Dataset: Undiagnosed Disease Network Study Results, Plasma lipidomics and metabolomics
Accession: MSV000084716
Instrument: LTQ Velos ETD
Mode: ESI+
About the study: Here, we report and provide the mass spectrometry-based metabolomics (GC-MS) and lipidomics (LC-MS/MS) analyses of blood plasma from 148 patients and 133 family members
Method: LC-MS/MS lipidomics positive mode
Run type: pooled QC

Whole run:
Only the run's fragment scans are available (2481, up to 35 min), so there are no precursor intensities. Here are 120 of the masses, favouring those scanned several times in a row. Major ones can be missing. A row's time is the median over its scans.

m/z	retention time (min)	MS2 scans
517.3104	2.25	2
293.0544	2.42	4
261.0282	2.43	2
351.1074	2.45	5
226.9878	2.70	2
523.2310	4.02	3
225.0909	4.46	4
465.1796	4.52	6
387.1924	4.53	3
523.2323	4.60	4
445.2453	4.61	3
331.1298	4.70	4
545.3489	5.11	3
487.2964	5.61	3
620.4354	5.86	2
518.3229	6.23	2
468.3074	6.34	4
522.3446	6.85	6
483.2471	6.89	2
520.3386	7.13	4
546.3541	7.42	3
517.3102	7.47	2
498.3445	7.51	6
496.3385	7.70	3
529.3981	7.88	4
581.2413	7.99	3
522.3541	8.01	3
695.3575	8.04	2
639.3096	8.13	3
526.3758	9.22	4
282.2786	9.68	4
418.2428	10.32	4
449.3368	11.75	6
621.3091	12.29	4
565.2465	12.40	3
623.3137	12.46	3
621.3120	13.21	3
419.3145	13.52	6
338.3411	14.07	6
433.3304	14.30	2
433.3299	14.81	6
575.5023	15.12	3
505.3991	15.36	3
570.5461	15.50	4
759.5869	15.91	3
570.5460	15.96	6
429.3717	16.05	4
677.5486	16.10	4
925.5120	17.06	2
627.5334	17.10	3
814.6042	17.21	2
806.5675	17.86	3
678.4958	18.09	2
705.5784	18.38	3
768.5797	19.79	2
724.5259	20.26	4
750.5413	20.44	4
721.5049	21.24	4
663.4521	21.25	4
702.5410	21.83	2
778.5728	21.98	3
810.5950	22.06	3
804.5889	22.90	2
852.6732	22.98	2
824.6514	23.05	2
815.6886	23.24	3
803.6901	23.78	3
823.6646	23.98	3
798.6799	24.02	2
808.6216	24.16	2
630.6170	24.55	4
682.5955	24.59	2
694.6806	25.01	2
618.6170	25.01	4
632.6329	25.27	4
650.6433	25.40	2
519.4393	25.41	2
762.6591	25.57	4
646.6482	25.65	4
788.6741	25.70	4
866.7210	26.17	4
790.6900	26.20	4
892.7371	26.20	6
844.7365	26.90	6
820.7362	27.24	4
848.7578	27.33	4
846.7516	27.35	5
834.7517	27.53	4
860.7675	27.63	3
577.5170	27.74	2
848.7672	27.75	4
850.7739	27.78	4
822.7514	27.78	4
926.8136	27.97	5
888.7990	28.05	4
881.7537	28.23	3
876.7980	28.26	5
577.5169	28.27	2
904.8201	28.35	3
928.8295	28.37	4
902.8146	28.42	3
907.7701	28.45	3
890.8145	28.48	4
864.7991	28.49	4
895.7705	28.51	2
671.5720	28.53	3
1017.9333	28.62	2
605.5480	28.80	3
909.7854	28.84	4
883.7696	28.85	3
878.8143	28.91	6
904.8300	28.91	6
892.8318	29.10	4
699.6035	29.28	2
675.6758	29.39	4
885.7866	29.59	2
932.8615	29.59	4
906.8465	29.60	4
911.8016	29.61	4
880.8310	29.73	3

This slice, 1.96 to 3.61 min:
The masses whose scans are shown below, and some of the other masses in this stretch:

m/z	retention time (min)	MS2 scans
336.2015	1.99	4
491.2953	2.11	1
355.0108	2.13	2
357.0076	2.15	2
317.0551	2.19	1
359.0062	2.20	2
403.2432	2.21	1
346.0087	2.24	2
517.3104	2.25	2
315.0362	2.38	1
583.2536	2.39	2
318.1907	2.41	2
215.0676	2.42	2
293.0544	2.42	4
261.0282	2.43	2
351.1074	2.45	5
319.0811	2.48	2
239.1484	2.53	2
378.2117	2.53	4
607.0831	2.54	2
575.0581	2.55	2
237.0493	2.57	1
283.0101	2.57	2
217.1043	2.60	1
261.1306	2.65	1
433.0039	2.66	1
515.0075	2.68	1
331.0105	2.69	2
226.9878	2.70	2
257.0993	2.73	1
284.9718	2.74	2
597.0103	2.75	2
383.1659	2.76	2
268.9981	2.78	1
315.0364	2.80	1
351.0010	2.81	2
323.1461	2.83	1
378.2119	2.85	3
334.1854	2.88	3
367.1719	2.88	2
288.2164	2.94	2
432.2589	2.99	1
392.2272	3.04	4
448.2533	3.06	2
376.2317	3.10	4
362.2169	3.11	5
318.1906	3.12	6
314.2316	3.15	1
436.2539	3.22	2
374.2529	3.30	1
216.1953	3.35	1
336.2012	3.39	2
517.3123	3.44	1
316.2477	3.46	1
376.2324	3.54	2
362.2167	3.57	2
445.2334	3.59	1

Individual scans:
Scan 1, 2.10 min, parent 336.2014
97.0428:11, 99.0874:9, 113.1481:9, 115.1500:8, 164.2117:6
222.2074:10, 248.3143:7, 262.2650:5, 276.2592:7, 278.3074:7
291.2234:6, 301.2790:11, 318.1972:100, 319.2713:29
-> Best ion formula, uncertain: C15H30NO7+. This ion alone may not settle the call. Some main peaks are unassigned, so the spectrum may be mixed.

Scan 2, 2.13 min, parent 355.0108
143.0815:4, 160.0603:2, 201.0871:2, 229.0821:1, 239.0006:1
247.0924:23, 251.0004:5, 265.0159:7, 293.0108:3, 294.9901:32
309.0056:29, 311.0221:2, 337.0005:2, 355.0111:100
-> Losses from the precursor: CH2O2 to 309.0056, C2H4O2 to 294.9901. Low-mass fragments fit 143.0815 C6H11N2O2+. No formula scored well. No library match.

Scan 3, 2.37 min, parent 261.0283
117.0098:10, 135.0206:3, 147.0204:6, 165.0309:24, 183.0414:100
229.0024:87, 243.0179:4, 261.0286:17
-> Reads as metal adduct ion.

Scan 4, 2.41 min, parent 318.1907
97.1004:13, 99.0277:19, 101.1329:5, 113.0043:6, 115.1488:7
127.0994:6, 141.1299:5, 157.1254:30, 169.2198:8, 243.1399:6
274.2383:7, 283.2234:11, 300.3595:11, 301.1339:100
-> The ion is C15H28NO6+. A better scan would help confirm this. Some main peaks are unassigned, so the spectrum may be mixed.

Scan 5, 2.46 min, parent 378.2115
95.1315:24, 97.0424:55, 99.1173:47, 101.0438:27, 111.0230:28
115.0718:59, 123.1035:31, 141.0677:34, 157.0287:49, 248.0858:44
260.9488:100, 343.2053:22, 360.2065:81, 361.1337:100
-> Low-mass fragments fit 99.1173 C7H15+. No formula scored well. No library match.

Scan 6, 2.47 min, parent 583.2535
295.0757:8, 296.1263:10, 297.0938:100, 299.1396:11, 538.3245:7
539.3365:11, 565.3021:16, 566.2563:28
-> Best ion formula, uncertain: C33H35N4O6+. A better scan would help confirm this.

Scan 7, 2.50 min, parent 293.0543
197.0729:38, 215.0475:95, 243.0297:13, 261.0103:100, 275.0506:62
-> Reads as inorganic or metal-containing ion. A better scan would help confirm this.

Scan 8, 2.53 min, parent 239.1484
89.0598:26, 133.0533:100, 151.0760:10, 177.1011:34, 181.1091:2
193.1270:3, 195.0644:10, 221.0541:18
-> The ion is C10H23O6+. A better scan would help confirm this. Some main peaks are unassigned, so the spectrum may be mixed.

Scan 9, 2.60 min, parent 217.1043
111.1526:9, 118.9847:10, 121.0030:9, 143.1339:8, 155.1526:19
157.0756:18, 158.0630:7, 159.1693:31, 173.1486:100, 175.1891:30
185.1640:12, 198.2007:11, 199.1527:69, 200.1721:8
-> No formula scored well. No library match.

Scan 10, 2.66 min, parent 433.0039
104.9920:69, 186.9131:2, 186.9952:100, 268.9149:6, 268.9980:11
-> Likely salt cluster ion: C10H15O10Na6+.

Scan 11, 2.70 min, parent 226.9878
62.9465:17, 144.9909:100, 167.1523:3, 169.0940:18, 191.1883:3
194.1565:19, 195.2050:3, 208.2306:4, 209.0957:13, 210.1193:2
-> Likely salt cluster ion: C4H7O5Na4+. A better scan would help confirm this.

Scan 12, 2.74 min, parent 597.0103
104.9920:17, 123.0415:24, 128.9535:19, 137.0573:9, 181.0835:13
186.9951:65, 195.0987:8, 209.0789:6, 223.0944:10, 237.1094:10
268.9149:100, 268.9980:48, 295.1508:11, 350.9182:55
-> Likely salt cluster ion: C14H21O14Na8+. A better scan would help confirm this.

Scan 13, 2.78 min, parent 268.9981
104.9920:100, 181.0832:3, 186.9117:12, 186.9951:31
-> Best ion formula, uncertain: C10H7Cl2N4O+. A better scan would help confirm this. Some main peaks are unassigned, so the spectrum may be mixed.

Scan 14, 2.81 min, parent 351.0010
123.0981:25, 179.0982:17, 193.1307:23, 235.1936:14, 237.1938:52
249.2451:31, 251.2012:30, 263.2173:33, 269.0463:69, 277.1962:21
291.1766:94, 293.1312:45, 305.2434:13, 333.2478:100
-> Likely salt cluster ion: C8H12O8Na5+. A better scan would help confirm this.

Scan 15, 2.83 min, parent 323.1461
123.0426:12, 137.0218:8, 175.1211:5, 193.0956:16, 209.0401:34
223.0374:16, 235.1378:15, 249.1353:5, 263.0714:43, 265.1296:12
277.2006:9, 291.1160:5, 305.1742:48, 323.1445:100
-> Best ion formula, uncertain: C15H24NaO6+. A better scan would help confirm this.

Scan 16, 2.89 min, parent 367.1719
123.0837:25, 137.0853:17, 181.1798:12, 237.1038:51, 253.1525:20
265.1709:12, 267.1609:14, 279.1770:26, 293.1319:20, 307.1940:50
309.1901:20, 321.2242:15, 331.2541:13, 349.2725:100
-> Best ion formula, uncertain: C17H28NaO7+. A better scan would help confirm this. Some main peaks are unassigned, so the spectrum may be mixed.

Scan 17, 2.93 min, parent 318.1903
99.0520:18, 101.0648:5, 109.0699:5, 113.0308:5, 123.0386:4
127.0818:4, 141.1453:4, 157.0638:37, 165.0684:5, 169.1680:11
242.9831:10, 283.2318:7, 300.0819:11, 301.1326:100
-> The ion is C15H28NO6+. A better scan would help confirm this. Some main peaks are unassigned, so the spectrum may be mixed.

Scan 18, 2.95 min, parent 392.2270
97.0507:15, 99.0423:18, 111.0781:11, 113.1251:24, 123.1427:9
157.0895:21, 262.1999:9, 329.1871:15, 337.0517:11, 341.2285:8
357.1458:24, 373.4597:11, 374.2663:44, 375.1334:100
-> Low-mass fragments fit 97.0507 C3H5N4+. No formula scored well. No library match.

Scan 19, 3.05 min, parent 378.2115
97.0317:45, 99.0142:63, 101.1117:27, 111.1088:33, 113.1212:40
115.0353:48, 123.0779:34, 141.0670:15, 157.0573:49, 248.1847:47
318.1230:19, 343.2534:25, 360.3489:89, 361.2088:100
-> Best ion formula, uncertain: C17H32NO8+. A better scan would help confirm this.

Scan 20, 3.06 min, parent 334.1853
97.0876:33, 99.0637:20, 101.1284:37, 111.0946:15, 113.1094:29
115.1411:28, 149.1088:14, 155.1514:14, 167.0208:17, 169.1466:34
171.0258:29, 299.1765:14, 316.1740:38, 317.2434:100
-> The ion is C15H28NO7+. A better scan would help confirm this.

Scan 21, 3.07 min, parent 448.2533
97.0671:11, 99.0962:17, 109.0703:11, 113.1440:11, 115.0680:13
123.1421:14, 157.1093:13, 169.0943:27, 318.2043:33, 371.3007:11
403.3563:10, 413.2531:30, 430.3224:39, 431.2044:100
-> No formula scored well. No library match.

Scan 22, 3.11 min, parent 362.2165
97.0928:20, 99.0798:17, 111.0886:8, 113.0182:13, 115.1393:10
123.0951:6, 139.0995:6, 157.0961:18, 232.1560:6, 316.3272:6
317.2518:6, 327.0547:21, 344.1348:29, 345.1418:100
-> The ion is C17H32NO7+. A better scan would help confirm this. Some main peaks are unassigned, so the spectrum may be mixed.

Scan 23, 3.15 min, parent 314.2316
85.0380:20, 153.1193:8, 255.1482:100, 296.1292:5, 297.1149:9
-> Best ion formula, uncertain: C17H32NO4+. A better scan would help confirm this.

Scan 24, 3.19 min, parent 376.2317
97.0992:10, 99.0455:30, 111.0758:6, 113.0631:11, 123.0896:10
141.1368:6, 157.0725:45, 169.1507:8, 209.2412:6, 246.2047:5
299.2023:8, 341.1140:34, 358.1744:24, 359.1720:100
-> The ion is C18H34NO7+. A better scan would help confirm this. Some main peaks are unassigned, so the spectrum may be mixed.

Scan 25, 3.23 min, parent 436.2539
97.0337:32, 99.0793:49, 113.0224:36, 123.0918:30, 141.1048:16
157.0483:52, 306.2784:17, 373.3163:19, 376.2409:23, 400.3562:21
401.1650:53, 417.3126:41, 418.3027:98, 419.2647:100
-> Best ion formula, uncertain: C20H38NO9+. A better scan would help confirm this.

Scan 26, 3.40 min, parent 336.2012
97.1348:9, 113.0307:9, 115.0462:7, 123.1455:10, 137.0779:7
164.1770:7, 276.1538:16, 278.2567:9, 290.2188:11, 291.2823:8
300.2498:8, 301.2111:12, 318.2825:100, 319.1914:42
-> Best ion formula, uncertain: C15H30NO7+. A better scan would help confirm this.

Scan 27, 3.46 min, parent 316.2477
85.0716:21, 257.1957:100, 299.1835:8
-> Best ion formula, uncertain: C17H34NO4+. A better scan would help confirm this.

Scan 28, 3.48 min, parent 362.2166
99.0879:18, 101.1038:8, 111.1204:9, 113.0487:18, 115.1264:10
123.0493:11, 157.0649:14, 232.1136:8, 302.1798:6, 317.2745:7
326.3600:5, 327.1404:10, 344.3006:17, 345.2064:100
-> The ion is C17H32NO7+. A better scan would help confirm this.

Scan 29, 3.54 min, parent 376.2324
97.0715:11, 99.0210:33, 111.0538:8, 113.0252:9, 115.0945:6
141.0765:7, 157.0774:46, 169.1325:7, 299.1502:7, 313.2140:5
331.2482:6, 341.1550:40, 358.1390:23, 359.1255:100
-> Best ion formula, uncertain: C18H34NO7+. A better scan would help confirm this. Some main peaks are unassigned, so the spectrum may be mixed.

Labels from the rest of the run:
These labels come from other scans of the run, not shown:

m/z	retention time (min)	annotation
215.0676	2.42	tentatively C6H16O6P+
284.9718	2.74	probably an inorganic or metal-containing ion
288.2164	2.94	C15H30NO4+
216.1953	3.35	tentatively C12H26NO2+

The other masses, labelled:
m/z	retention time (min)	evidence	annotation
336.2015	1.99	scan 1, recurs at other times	tentatively C15H30NO7+ (the spectrum may be mixed) (perhaps background, or a peak's tail)
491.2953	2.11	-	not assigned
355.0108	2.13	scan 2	not assigned
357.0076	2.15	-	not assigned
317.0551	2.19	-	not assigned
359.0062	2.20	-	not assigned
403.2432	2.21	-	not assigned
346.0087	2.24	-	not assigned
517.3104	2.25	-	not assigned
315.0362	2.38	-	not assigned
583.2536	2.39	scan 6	tentatively C33H35N4O6+
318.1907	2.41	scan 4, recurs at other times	probably C15H28NO6+ (the spectrum may be mixed) (perhaps background, or a peak's tail)
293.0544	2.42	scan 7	probably an inorganic or metal-containing ion
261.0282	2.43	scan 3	probably a metal adduct ion
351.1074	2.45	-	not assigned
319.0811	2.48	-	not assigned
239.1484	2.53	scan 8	probably C10H23O6+ (the spectrum may be mixed)
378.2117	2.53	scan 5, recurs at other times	not assigned (perhaps background, or a peak's tail)
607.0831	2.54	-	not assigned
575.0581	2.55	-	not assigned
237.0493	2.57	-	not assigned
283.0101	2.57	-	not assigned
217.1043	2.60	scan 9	not assigned
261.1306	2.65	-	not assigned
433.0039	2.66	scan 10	probably a salt cluster ion
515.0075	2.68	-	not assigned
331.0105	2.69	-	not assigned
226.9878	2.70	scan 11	probably a salt cluster ion
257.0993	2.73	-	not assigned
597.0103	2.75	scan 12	probably a salt cluster ion
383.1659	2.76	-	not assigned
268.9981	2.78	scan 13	tentatively C10H7Cl2N4O+ (the spectrum may be mixed)
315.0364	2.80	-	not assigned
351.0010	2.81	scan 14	probably a salt cluster ion
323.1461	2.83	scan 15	tentatively C15H24NaO6+
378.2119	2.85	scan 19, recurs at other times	tentatively C17H32NO8+ (perhaps background, or a peak's tail)
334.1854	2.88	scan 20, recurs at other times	probably C15H28NO7+ (perhaps background, or a peak's tail)
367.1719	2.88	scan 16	tentatively C17H28NaO7+ (the spectrum may be mixed)
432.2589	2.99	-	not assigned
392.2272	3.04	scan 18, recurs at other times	not assigned (perhaps background, or a peak's tail)
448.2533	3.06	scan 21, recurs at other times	not assigned (perhaps background, or a peak's tail)
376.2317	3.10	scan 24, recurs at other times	probably C18H34NO7+ (the spectrum may be mixed) (perhaps background, or a peak's tail)
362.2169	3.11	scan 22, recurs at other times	probably C17H32NO7+ (the spectrum may be mixed) (perhaps background, or a peak's tail)
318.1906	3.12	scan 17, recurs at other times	probably C15H28NO6+ (the spectrum may be mixed) (perhaps background, or a peak's tail)
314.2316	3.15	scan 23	tentatively C17H32NO4+
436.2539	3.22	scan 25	tentatively C20H38NO9+
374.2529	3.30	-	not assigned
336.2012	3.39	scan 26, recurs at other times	tentatively C15H30NO7+ (perhaps background, or a peak's tail)
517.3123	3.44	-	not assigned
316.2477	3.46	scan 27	tentatively C17H34NO4+
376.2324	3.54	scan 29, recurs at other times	tentatively C18H34NO7+ (the spectrum may be mixed) (perhaps background, or a peak's tail)
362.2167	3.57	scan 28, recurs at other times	probably C17H32NO7+ (perhaps background, or a peak's tail)
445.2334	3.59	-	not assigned